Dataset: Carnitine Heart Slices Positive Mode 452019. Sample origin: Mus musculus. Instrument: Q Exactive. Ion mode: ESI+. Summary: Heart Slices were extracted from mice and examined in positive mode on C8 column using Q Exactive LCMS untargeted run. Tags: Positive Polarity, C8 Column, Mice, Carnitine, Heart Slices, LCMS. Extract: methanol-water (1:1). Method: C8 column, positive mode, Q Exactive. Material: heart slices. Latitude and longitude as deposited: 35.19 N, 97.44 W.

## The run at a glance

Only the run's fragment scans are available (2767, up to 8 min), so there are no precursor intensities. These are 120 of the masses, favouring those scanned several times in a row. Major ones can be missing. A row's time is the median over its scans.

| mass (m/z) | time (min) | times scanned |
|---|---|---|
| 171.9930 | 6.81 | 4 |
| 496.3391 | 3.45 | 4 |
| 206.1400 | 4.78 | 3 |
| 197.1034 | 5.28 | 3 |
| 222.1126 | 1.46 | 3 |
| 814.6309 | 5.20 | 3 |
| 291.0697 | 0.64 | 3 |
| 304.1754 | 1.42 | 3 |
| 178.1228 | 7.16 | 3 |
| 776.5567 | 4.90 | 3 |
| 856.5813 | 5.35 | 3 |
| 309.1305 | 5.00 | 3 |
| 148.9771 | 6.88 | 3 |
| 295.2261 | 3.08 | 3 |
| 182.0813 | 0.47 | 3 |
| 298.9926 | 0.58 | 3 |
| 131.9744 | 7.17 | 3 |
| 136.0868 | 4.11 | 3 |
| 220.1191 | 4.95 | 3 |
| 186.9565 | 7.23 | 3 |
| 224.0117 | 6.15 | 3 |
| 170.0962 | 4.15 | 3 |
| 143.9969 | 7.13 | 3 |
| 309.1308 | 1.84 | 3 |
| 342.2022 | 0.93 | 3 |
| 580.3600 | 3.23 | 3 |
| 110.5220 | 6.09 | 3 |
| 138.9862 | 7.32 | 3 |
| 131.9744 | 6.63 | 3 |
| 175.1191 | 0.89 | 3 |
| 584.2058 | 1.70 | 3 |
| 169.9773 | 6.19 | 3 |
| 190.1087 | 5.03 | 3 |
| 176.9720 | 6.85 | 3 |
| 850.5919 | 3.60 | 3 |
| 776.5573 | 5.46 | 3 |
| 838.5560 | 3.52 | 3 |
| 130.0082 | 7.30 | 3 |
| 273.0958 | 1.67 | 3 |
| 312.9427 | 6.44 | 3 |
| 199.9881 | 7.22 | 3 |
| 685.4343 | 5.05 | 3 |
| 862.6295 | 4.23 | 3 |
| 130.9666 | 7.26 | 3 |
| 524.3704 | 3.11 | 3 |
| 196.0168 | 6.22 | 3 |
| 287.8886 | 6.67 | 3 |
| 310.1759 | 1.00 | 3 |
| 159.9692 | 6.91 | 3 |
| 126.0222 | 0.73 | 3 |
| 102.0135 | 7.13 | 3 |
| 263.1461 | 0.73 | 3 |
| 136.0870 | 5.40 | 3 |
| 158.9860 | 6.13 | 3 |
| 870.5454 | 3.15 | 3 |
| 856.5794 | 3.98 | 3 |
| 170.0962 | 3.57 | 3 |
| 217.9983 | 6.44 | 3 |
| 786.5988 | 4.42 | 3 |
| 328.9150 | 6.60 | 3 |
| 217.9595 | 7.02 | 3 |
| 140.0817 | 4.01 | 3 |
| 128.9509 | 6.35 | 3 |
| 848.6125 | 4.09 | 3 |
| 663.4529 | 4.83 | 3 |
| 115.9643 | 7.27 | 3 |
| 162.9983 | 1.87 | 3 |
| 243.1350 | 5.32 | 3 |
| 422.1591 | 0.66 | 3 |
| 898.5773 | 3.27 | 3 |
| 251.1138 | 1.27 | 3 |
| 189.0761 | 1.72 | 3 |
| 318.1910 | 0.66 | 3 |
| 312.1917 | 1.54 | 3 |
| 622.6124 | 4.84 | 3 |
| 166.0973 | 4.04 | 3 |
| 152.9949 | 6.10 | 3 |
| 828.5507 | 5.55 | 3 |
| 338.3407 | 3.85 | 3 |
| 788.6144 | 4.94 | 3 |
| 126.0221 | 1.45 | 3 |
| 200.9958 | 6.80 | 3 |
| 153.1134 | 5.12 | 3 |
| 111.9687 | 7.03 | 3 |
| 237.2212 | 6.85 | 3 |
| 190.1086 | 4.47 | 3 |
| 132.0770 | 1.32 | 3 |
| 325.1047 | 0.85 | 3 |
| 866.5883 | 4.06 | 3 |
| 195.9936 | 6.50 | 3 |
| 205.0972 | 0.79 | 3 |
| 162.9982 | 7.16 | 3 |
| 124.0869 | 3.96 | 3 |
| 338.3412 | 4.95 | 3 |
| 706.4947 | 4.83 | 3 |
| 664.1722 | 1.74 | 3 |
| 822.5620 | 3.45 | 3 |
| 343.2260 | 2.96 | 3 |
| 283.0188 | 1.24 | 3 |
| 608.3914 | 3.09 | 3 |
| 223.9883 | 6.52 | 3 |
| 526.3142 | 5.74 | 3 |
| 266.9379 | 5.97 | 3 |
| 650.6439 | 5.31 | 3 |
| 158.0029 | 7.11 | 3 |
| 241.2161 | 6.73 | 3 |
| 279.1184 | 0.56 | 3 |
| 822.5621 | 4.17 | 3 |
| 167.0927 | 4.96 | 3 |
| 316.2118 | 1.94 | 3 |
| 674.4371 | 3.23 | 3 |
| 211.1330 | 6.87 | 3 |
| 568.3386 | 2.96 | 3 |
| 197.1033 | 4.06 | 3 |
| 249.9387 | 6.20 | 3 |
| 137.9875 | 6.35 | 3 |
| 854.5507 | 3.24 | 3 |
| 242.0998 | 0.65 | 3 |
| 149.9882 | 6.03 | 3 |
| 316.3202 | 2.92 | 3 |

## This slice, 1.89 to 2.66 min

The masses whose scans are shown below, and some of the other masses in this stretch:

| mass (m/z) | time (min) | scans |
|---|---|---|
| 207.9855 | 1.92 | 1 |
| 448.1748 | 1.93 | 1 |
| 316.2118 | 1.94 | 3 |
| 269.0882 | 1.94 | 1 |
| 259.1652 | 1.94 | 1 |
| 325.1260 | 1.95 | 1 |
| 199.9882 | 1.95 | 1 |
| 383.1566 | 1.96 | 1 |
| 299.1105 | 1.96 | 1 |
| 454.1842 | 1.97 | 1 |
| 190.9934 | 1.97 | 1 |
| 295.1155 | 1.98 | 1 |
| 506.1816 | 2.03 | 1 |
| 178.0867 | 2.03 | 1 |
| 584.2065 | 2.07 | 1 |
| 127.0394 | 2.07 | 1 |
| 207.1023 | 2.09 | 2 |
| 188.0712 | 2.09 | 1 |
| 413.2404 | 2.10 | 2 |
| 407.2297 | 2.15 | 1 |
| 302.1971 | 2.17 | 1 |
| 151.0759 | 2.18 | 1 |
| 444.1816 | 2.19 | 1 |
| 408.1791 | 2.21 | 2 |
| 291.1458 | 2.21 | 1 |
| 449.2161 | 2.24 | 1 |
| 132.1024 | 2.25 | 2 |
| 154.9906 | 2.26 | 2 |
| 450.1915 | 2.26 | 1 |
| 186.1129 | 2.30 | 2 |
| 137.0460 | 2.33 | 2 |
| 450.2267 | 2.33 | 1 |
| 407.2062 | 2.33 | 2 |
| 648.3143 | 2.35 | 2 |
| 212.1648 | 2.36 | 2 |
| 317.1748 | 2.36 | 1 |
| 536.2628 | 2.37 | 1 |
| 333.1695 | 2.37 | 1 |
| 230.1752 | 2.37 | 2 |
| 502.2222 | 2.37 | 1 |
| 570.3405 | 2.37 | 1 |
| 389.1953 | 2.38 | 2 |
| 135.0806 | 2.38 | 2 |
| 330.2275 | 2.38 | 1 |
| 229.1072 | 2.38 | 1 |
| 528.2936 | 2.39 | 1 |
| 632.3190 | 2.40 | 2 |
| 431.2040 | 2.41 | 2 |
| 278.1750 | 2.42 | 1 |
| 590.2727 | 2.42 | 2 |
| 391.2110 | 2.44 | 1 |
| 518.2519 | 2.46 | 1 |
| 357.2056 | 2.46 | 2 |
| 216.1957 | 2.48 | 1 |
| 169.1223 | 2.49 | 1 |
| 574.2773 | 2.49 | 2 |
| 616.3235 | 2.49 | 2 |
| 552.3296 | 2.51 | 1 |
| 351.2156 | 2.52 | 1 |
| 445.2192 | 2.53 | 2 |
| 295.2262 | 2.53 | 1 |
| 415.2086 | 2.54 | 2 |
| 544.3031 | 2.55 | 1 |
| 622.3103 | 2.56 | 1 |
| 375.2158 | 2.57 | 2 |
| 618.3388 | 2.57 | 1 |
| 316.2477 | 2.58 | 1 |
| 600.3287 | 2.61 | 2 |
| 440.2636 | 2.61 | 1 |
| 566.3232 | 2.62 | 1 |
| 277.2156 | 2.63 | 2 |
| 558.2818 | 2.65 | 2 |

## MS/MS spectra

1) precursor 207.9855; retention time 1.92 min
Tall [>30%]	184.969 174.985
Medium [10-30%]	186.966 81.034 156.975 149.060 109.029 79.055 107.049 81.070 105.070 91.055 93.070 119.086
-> Unassigned.

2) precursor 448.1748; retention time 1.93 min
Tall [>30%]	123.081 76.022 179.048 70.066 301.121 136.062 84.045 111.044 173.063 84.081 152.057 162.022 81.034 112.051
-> Tentative composition C18H30N3O8S+.
Assigned peaks:
- m/z 301.121 C13H21N2O4S+ (loss of C5H9NO4)
- m/z 173.063 C8H13O2S+
- m/z 162.022 C5H8NO3S+
- m/z 152.057 C4H10NO5+
- m/z 136.062 C4H10NO4+
- m/z 123.081 C8H11O+
- m/z 112.051 C4H6N3O+
- m/z 111.044 C6H7O2+
- m/z 84.081 C5H10N+
- m/z 84.045 C4H6NO+
- m/z 81.034 C5H5O+
- m/z 76.022 C2H6NS+
- m/z 70.066 C4H8N+

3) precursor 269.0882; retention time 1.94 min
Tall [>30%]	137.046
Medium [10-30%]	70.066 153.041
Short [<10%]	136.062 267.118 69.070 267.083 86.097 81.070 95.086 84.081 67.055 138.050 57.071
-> Tentatively Inosine, O=c1nc[nH]c2c1ncn2C1OC(CO)C(O)C1O (C10H12N4O5, [M+H]+).
Ranked candidates for C10H12N4O5 [M+H]+:
- Inosine, O=c1nc[nH]c2c1ncn2C1OC(CO)C(O)C1O, p=65%
- something else, p=35%
Assigned peaks:
- m/z 153.041 C5H5N4O2+ (loss of C5H8O3)
- m/z 137.046 C5H5N4O+ (loss of C5H8O4)
- m/z 136.062 C4H10NO4+ (loss of C6H3N3O)
- m/z 95.086 C7H11+ (loss of C3H2N4O5)
- m/z 84.081 C5H10N+ (loss of C5H3N3O5)
- m/z 81.070 C6H9+ (loss of C4H4N4O5)
- m/z 70.066 C4H8N+ (loss of C6H5N3O5)
- m/z 69.070 C5H9+
- m/z 67.055 C5H7+

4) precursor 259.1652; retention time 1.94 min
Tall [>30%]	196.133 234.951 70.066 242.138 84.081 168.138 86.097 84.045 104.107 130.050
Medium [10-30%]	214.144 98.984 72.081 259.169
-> Tentative composition C12H23N2O4+. Likely class: Carboxylic acids and derivatives.
Assigned peaks:
- m/z 259.169 precursor
- m/z 214.144 C11H20NO3+ (loss of CH3NO)
- m/z 196.133 C11H18NO2+ (loss of CH5NO2)
- m/z 168.138 C10H18NO+ (loss of C2H5NO3)
- m/z 130.050 C5H8NO3+ (loss of C7H15NO)
- m/z 104.107 C5H14NO+ (loss of C7H9NO3)
- m/z 86.097 C5H12N+ (loss of C7H11NO4)
- m/z 84.081 C5H10N+ (loss of C7H13NO4)
- m/z 84.045 C4H6NO+ (loss of C8H17NO3)
- m/z 72.081 C4H10N+ (loss of C8H13NO4)
- m/z 70.066 C4H8N+ (loss of C8H15NO4)

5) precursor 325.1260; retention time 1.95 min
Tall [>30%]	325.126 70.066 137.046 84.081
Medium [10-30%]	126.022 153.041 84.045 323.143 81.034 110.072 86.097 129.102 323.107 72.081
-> By mass alone: 110.072 C5H8N3+, 86.097 C5H12N+, 84.081 C5H10N+, 84.045 C4H6NO+, 81.034 C5H5O+, 72.081 C4H10N+, 70.066 C4H8N+. Ranked ion formulas (unconfirmed): C12H17N6O5+, score 0.10.

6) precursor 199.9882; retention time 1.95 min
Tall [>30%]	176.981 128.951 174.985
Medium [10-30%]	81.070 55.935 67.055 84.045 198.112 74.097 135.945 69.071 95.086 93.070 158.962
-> Likely inorganic or metal-containing ion. This scan alone may not settle the call.

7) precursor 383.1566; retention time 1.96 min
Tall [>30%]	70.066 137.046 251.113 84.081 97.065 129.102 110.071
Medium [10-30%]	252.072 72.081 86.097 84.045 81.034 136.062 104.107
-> By mass alone: 110.071 C5H8N3+, 104.107 C5H14NO+, 97.065 C6H9O+, 86.097 C5H12N+, 84.081 C5H10N+, 84.045 C4H6NO+, 81.034 C5H5O+, 72.081 C4H10N+, 70.066 C4H8N+.

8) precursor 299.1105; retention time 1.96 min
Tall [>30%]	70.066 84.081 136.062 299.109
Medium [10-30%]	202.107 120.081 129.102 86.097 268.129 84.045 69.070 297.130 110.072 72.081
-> By mass alone: 120.081 C8H10N+, 110.072 C5H8N3+, 86.097 C5H12N+, 84.081 C5H10N+, 84.045 C4H6NO+, 72.081 C4H10N+, 70.066 C4H8N+, 69.070 C5H9+.

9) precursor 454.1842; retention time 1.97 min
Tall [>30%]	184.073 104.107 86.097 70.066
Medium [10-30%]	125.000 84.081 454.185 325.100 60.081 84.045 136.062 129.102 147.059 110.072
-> By mass alone: 110.072 C5H8N3+, 104.107 C5H14NO+, 86.097 C5H12N+, 84.081 C5H10N+, 84.045 C4H6NO+, 70.066 C4H8N+, 60.081 C3H10N+.

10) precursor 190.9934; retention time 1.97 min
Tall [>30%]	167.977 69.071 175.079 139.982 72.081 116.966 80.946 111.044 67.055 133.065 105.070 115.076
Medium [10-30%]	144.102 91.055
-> Likely inorganic or metal-containing ion. This scan alone may not settle the call.

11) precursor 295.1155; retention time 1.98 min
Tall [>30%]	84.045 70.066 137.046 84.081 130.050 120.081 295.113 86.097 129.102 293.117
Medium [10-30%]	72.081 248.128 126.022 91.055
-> By mass alone: 130.050 C5H8NO3+, 120.081 C8H10N+, 91.055 C7H7+, 86.097 C5H12N+, 84.081 C5H10N+, 84.045 C4H6NO+, 72.081 C4H10N+, 70.066 C4H8N+.

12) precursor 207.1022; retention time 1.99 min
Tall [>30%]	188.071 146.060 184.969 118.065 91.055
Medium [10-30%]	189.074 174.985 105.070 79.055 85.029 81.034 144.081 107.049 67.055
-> Tentative composition C12H15O3+. The call may need more than this one scan. Much of the strong signal is not assigned to this ion.

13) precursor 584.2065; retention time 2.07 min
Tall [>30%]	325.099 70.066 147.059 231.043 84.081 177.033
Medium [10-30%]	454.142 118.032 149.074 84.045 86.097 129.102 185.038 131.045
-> C21H38N5O10S2+; most likely C21H37N5O10S2 as [M+H]+. No structure assigned.
Ranked candidates for C21H37N5O10S2 [M+H]+:
- CC(C)(CO)C(O)C(=O)NCCC(=O)NCCSSCC(NC(=O)CCC(N)C(=O)O)C(=O)NCC(=O)O (in silico), p=23%
- something else, p=77%
Assigned peaks:
- m/z 185.038 C7H9N2O2S+
- m/z 177.033 C5H9N2O3S+
- m/z 149.074 C5H13N2OS+
- m/z 147.059 C5H11N2OS+
- m/z 131.045 C4H7N2O3+
- m/z 129.102 C6H13N2O+
- m/z 118.032 C4H8NOS+
- m/z 86.097 C5H12N+
- m/z 84.081 C5H10N+
- m/z 84.045 C4H6NO+
- m/z 70.066 C4H8N+

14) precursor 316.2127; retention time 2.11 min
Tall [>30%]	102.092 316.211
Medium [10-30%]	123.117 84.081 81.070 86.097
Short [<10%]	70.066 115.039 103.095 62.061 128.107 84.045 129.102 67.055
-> C16H30NO5+; most likely C16H29NO5 as [M+H]+. No structure assigned. Likely class: Fatty Acyls.
Ranked candidates for C16H29NO5 [M+H]+:
- COC(=O)CCC(=O)OCCN1C(C)(C)CC(O)CC1(C)C, p=10%
- CC1(C)CC(OC(=O)CCCC(=O)O)CC(C)(C)N1CCO (in silico), p=4%
- COC(=O)CCC(=O)OC1CC(C)(C)N(CCO)C(C)(C)C1 (in silico), p=4%
- something else, p=82%
Assigned peaks:
- m/z 316.211 precursor
- m/z 128.107 C7H14NO+ (loss of C9H16O4)
- m/z 123.117 C9H15+ (loss of C7H15NO5)
- m/z 115.039 C5H7O3+
- m/z 102.092 C5H12NO+
- m/z 86.097 C5H12N+
- m/z 84.081 C5H10N+
- m/z 84.045 C4H6NO+
- m/z 81.070 C6H9+
- m/z 70.066 C4H8N+
- m/z 62.061 C2H8NO+

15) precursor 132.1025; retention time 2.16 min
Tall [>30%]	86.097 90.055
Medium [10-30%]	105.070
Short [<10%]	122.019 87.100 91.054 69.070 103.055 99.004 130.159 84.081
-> [M+H]+ of C6H13NO2; a weak lead is Leucine, CC(C)CC(N)C(=O)O or something close to it.
Assigned peaks:
- m/z 90.055 C3H8NO2+ (loss of C3H6)
- m/z 86.097 C5H12N+ (loss of CH2O2)

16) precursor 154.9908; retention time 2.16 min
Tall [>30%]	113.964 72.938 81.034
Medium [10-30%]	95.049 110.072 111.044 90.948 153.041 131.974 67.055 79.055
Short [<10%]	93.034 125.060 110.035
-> Reads as iron adduct ion (FeC4H7N2O+).

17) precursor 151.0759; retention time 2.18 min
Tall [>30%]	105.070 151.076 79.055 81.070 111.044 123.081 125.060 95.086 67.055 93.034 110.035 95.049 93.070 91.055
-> Ion formula C9H11O2+; adduct and structure open.
Assigned peaks:
- m/z 151.076 precursor
- m/z 125.060 C7H9O2+ (loss of C2H2)
- m/z 123.081 C8H11O+ (loss of CO)
- m/z 111.044 C6H7O2+ (loss of C3H4)
- m/z 105.070 C8H9+ (loss of CH2O2)
- m/z 95.086 C7H11+ (loss of C2O2)
- m/z 95.049 C6H7O+ (loss of C3H4O)
- m/z 93.070 C7H9+ (loss of C2H2O2)
- m/z 93.034 C6H5O+ (loss of C3H6O)
- m/z 91.055 C7H7+ (loss of C2H4O2)
- m/z 81.070 C6H9+ (loss of C3H2O2)
- m/z 79.055 C6H7+ (loss of C3H4O2)
- m/z 67.055 C5H7+ (loss of C4H4O2)

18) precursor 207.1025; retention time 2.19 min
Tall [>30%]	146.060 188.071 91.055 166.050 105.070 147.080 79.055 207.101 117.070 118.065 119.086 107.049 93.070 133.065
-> Tentative composition C12H15O3+. This scan alone may not settle the call.
Assigned peaks:
- m/z 207.101 precursor
- m/z 147.080 C10H11O+ (loss of C2H4O2)
- m/z 133.065 C9H9O+ (loss of C3H6O2)
- m/z 119.086 C9H11+ (loss of C3H4O3)
- m/z 117.070 C9H9+ (loss of C3H6O3)
- m/z 107.049 C7H7O+ (loss of C5H8O2)
- m/z 105.070 C8H9+ (loss of C4H6O3)
- m/z 93.070 C7H9+ (loss of C5H6O3)
- m/z 91.055 C7H7+ (loss of C5H8O3)
- m/z 79.055 C6H7+ (loss of C6H8O3)

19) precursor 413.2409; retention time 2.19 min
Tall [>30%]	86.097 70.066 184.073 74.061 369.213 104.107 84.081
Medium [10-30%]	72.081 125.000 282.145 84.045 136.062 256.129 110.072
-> By mass alone: 110.072 C5H8N3+, 104.107 C5H14NO+, 86.097 C5H12N+, 84.081 C5H10N+, 84.045 C4H6NO+, 74.061 C3H8NO+, 72.081 C4H10N+, 70.066 C4H8N+.

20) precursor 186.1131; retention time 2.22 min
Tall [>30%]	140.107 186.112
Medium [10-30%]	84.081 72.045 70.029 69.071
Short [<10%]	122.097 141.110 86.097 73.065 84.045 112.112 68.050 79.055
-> Ion formula C9H16NO3+; adduct and structure open.
Assigned peaks:
- m/z 186.112 precursor
- m/z 140.107 C8H14NO+ (loss of CH2O2)
- m/z 122.097 C8H12N+ (loss of CH2O2 + H2O)
- m/z 112.112 C7H14N+ (loss of C2H2O3)
- m/z 86.097 C5H12N+ (loss of C4H4O3)
- m/z 84.081 C5H10N+ (loss of C4H6O3)
- m/z 84.045 C4H6NO+ (loss of C5H10O2)
- m/z 73.065 C4H9O+ (loss of C5H7NO2)
- m/z 72.045 C3H6NO+ (loss of C6H10O2)
- m/z 70.029 C3H4NO+ (loss of C6H12O2)
- m/z 69.071 C5H9+ (loss of C4H7NO3)
- m/z 68.050 C4H6N+ (loss of C5H10O3)

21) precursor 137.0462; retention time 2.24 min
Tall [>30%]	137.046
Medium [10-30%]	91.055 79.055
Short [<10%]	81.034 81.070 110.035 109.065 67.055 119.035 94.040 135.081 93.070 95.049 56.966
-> Tentative composition C5H5N4O+. This scan alone may not settle the call.

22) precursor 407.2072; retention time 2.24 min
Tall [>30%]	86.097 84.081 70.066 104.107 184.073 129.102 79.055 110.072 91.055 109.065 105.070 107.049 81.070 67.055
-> Ranked ion formulas (unconfirmed): C23H27N4O3+, score 0.70. Top candidate: [M+H]+ of C23H26N4O3. If C23H27N4O3+: assigned product ions: 129.102 C6H13N2O+, 110.072 C5H8N3+, 109.065 C7H9O+, 107.049 C7H7O+, 105.070 C8H9+, 104.107 C5H14NO+, 91.055 C7H7+, 86.097 C5H12N+, 84.081 C5H10N+, 81.070 C6H9+, 79.055 C6H7+, 70.066 C4H8N+, 67.055 C5H7+.

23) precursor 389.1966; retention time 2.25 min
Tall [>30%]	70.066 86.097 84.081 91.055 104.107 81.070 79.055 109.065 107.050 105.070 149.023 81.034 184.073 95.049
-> Ranked ion formulas (unconfirmed): C23H25N4O2+, score 0.62. Top candidate: [M+H]+ of C23H24N4O2. If C23H25N4O2+: fragment formulas: 109.065 C7H9O+, 107.050 C7H7O+, 105.070 C8H9+, 104.107 C5H14NO+, 95.049 C6H7O+, 91.055 C7H7+, 86.097 C5H12N+, 84.081 C5H10N+, 81.070 C6H9+, 81.034 C5H5O+, 79.055 C6H7+, 70.066 C4H8N+.

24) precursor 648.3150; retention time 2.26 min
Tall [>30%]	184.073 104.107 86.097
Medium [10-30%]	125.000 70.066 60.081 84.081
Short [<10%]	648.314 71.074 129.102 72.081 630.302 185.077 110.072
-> By mass alone: 104.107 C5H14NO+, 86.097 C5H12N+, 84.081 C5H10N+, 72.081 C4H10N+, 70.066 C4H8N+, 60.081 C3H10N+.

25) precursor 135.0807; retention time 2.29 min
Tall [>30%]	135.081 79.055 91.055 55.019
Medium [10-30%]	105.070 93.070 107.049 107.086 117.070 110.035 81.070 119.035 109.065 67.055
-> Ion formula C9H11O+; adduct and structure open.
Assigned peaks:
- m/z 135.081 precursor
- m/z 117.070 C9H9+ (loss of H2O)
- m/z 109.065 C7H9O+ (loss of C2H2)
- m/z 107.086 C8H11+ (loss of CO)
- m/z 107.049 C7H7O+ (loss of C2H4)
- m/z 105.070 C8H9+ (loss of CH2O)
- m/z 93.070 C7H9+ (loss of C2H2O)
- m/z 91.055 C7H7+ (loss of C2H4O)
- m/z 81.070 C6H9+ (loss of C3H2O)
- m/z 79.055 C6H7+ (loss of C3H4O)
- m/z 67.055 C5H7+ (loss of C4H4O)
- m/z 55.019 C3H3O+ (loss of C6H8)

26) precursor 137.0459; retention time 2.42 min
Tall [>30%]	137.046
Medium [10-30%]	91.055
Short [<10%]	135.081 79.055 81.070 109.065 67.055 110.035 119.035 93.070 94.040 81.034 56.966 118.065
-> Ion formula C5H5N4O+; adduct and structure open. This scan alone may not settle the call.

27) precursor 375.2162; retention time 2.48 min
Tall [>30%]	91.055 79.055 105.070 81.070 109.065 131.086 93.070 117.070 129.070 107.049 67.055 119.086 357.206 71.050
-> Ion formula C22H31O5+; adduct and structure open.
Assigned peaks:
- m/z 357.206 C22H29O4+ (loss of H2O)
- m/z 131.086 C10H11+
- m/z 129.070 C10H9+
- m/z 119.086 C9H11+
- m/z 117.070 C9H9+
- m/z 109.065 C7H9O+
- m/z 107.049 C7H7O+
- m/z 105.070 C8H9+
- m/z 93.070 C7H9+
- m/z 91.055 C7H7+
- m/z 81.070 C6H9+
- m/z 79.055 C6H7+
- m/z 71.050 C4H7O+
- m/z 67.055 C5H7+

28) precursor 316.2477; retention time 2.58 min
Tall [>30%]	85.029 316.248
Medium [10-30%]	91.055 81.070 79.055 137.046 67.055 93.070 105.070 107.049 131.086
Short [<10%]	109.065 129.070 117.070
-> Level 3: CAR 10:0 | C17H33NO4 | [M+H]+. The spectrum gives chain length, not branching or attachment site.
Assigned peaks:
- m/z 316.248 precursor
- m/z 131.086 C10H11+
- m/z 129.070 C10H9+
- m/z 117.070 C9H9+
- m/z 109.065 C7H9O+
- m/z 107.049 C7H7O+
- m/z 105.070 C8H9+
- m/z 93.070 C7H9+
- m/z 91.055 C7H7+
- m/z 85.029 C4H5O2+
- m/z 81.070 C6H9+
- m/z 79.055 C6H7+
- m/z 67.055 C5H7+

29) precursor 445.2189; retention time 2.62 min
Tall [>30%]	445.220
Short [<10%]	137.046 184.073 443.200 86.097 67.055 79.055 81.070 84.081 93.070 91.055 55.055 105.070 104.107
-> By mass alone: 105.070 C8H9+, 104.107 C5H14NO+, 93.070 C7H9+, 91.055 C7H7+, 86.097 C5H12N+, 84.081 C5H10N+, 81.070 C6H9+, 79.055 C6H7+, 67.055 C5H7+, 55.055 C4H7+.

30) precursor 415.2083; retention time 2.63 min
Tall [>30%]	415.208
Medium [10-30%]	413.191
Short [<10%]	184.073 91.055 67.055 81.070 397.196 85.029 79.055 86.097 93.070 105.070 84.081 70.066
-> By mass alone: 105.070 C8H9+, 93.070 C7H9+, 91.055 C7H7+, 86.097 C5H12N+, 85.029 C4H5O2+, 84.081 C5H10N+, 81.070 C6H9+, 79.055 C6H7+, 70.066 C4H8N+, 67.055 C5H7+. Ranked ion formulas (unconfirmed): C19H31N2O8+, score 0.25.

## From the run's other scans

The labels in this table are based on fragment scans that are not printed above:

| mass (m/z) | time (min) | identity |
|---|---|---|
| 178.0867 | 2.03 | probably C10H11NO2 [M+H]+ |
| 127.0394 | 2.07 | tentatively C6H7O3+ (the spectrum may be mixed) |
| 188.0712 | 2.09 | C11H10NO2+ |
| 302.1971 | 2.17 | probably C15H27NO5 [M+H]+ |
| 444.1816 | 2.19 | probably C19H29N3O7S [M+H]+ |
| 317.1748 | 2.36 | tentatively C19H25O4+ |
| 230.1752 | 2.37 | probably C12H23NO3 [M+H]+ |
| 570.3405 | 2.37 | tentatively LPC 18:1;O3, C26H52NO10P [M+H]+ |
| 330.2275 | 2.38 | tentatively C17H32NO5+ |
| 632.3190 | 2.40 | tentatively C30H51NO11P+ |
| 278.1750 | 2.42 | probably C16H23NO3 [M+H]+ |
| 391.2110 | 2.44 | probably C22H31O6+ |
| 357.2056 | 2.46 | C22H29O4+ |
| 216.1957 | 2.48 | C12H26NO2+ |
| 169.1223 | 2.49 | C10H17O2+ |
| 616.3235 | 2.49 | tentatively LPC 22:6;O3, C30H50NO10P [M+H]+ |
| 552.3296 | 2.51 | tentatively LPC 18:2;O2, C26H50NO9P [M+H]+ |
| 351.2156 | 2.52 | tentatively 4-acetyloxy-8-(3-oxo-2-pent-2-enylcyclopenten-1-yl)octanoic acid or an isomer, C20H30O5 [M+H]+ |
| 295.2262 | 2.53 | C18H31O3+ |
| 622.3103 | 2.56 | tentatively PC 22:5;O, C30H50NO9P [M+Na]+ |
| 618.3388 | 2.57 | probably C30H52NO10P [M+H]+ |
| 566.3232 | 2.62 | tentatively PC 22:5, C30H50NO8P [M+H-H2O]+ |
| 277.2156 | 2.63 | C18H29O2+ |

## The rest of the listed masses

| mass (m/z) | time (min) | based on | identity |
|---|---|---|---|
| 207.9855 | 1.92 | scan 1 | not assigned |
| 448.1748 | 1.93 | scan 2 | tentatively C18H30N3O8S+ |
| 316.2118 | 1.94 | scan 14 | probably C16H29NO5 [M+H]+ |
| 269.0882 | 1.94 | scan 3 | tentatively Inosine, C10H12N4O5 [M+H]+ |
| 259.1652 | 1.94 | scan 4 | tentatively C12H23N2O4+ |
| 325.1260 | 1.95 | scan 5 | not assigned |
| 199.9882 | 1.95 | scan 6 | probably an inorganic or metal-containing ion |
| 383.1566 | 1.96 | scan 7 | not assigned |
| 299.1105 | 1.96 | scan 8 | not assigned |
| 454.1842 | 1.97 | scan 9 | not assigned |
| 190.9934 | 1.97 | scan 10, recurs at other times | probably an inorganic or metal-containing ion (perhaps background, or a peak's tail) |
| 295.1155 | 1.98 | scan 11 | not assigned |
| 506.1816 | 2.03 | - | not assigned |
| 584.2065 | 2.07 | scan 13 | probably C21H37N5O10S2 [M+H]+ |
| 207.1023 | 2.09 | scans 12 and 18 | tentatively C12H15O3+ (the spectrum may be mixed) |
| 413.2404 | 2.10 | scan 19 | not assigned |
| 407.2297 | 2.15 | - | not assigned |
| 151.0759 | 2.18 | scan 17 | C9H11O2+ |
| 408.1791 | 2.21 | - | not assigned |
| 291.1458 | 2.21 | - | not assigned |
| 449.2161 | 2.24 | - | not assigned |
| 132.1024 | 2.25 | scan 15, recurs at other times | tentatively Leucine or an isomer, C6H13NO2 [M+H]+ (perhaps background, or a peak's tail) |
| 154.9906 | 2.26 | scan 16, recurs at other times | probably an iron adduct ion (perhaps background, or a peak's tail) |
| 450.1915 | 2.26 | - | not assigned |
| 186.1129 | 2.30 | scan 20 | C9H16NO3+ |
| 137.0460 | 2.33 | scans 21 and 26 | tentatively C5H5N4O+ |
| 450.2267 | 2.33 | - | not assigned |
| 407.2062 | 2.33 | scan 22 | not assigned |
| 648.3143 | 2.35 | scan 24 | not assigned |
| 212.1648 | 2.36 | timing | probably [M+H-H2O]+ of the molecule that gives 230.1752 (C12H23NO3) |
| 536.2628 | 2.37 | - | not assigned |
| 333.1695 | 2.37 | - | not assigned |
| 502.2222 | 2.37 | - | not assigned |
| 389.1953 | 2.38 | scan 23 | not assigned |
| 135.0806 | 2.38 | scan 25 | C9H11O+ |
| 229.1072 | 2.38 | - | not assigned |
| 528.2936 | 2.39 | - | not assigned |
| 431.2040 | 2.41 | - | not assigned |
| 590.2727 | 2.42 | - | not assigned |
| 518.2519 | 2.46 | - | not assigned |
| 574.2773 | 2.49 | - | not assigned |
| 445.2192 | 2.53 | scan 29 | not assigned |
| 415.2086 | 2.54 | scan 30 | not assigned |
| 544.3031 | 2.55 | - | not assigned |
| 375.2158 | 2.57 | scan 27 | C22H31O5+ |
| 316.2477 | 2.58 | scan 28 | CAR 10:0, C17H33NO4 [M+H]+ |
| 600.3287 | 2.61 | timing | probably [M+H]+ of the molecule that gives 622.3103 (tentatively PC 22:5;O) |
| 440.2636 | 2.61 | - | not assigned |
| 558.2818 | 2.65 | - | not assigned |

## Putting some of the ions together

- At 2.37 min, 2 masses probably come from one molecule, C12H23NO3: 230.1752 [M+H]+ and 212.1648 [M+H-H2O]+.
- At 2.56 min, 2 masses probably come from one molecule, tentatively PC 22:5;O (C30H50NO9P): 622.3103 [M+Na]+ and 600.3287 [M+H]+.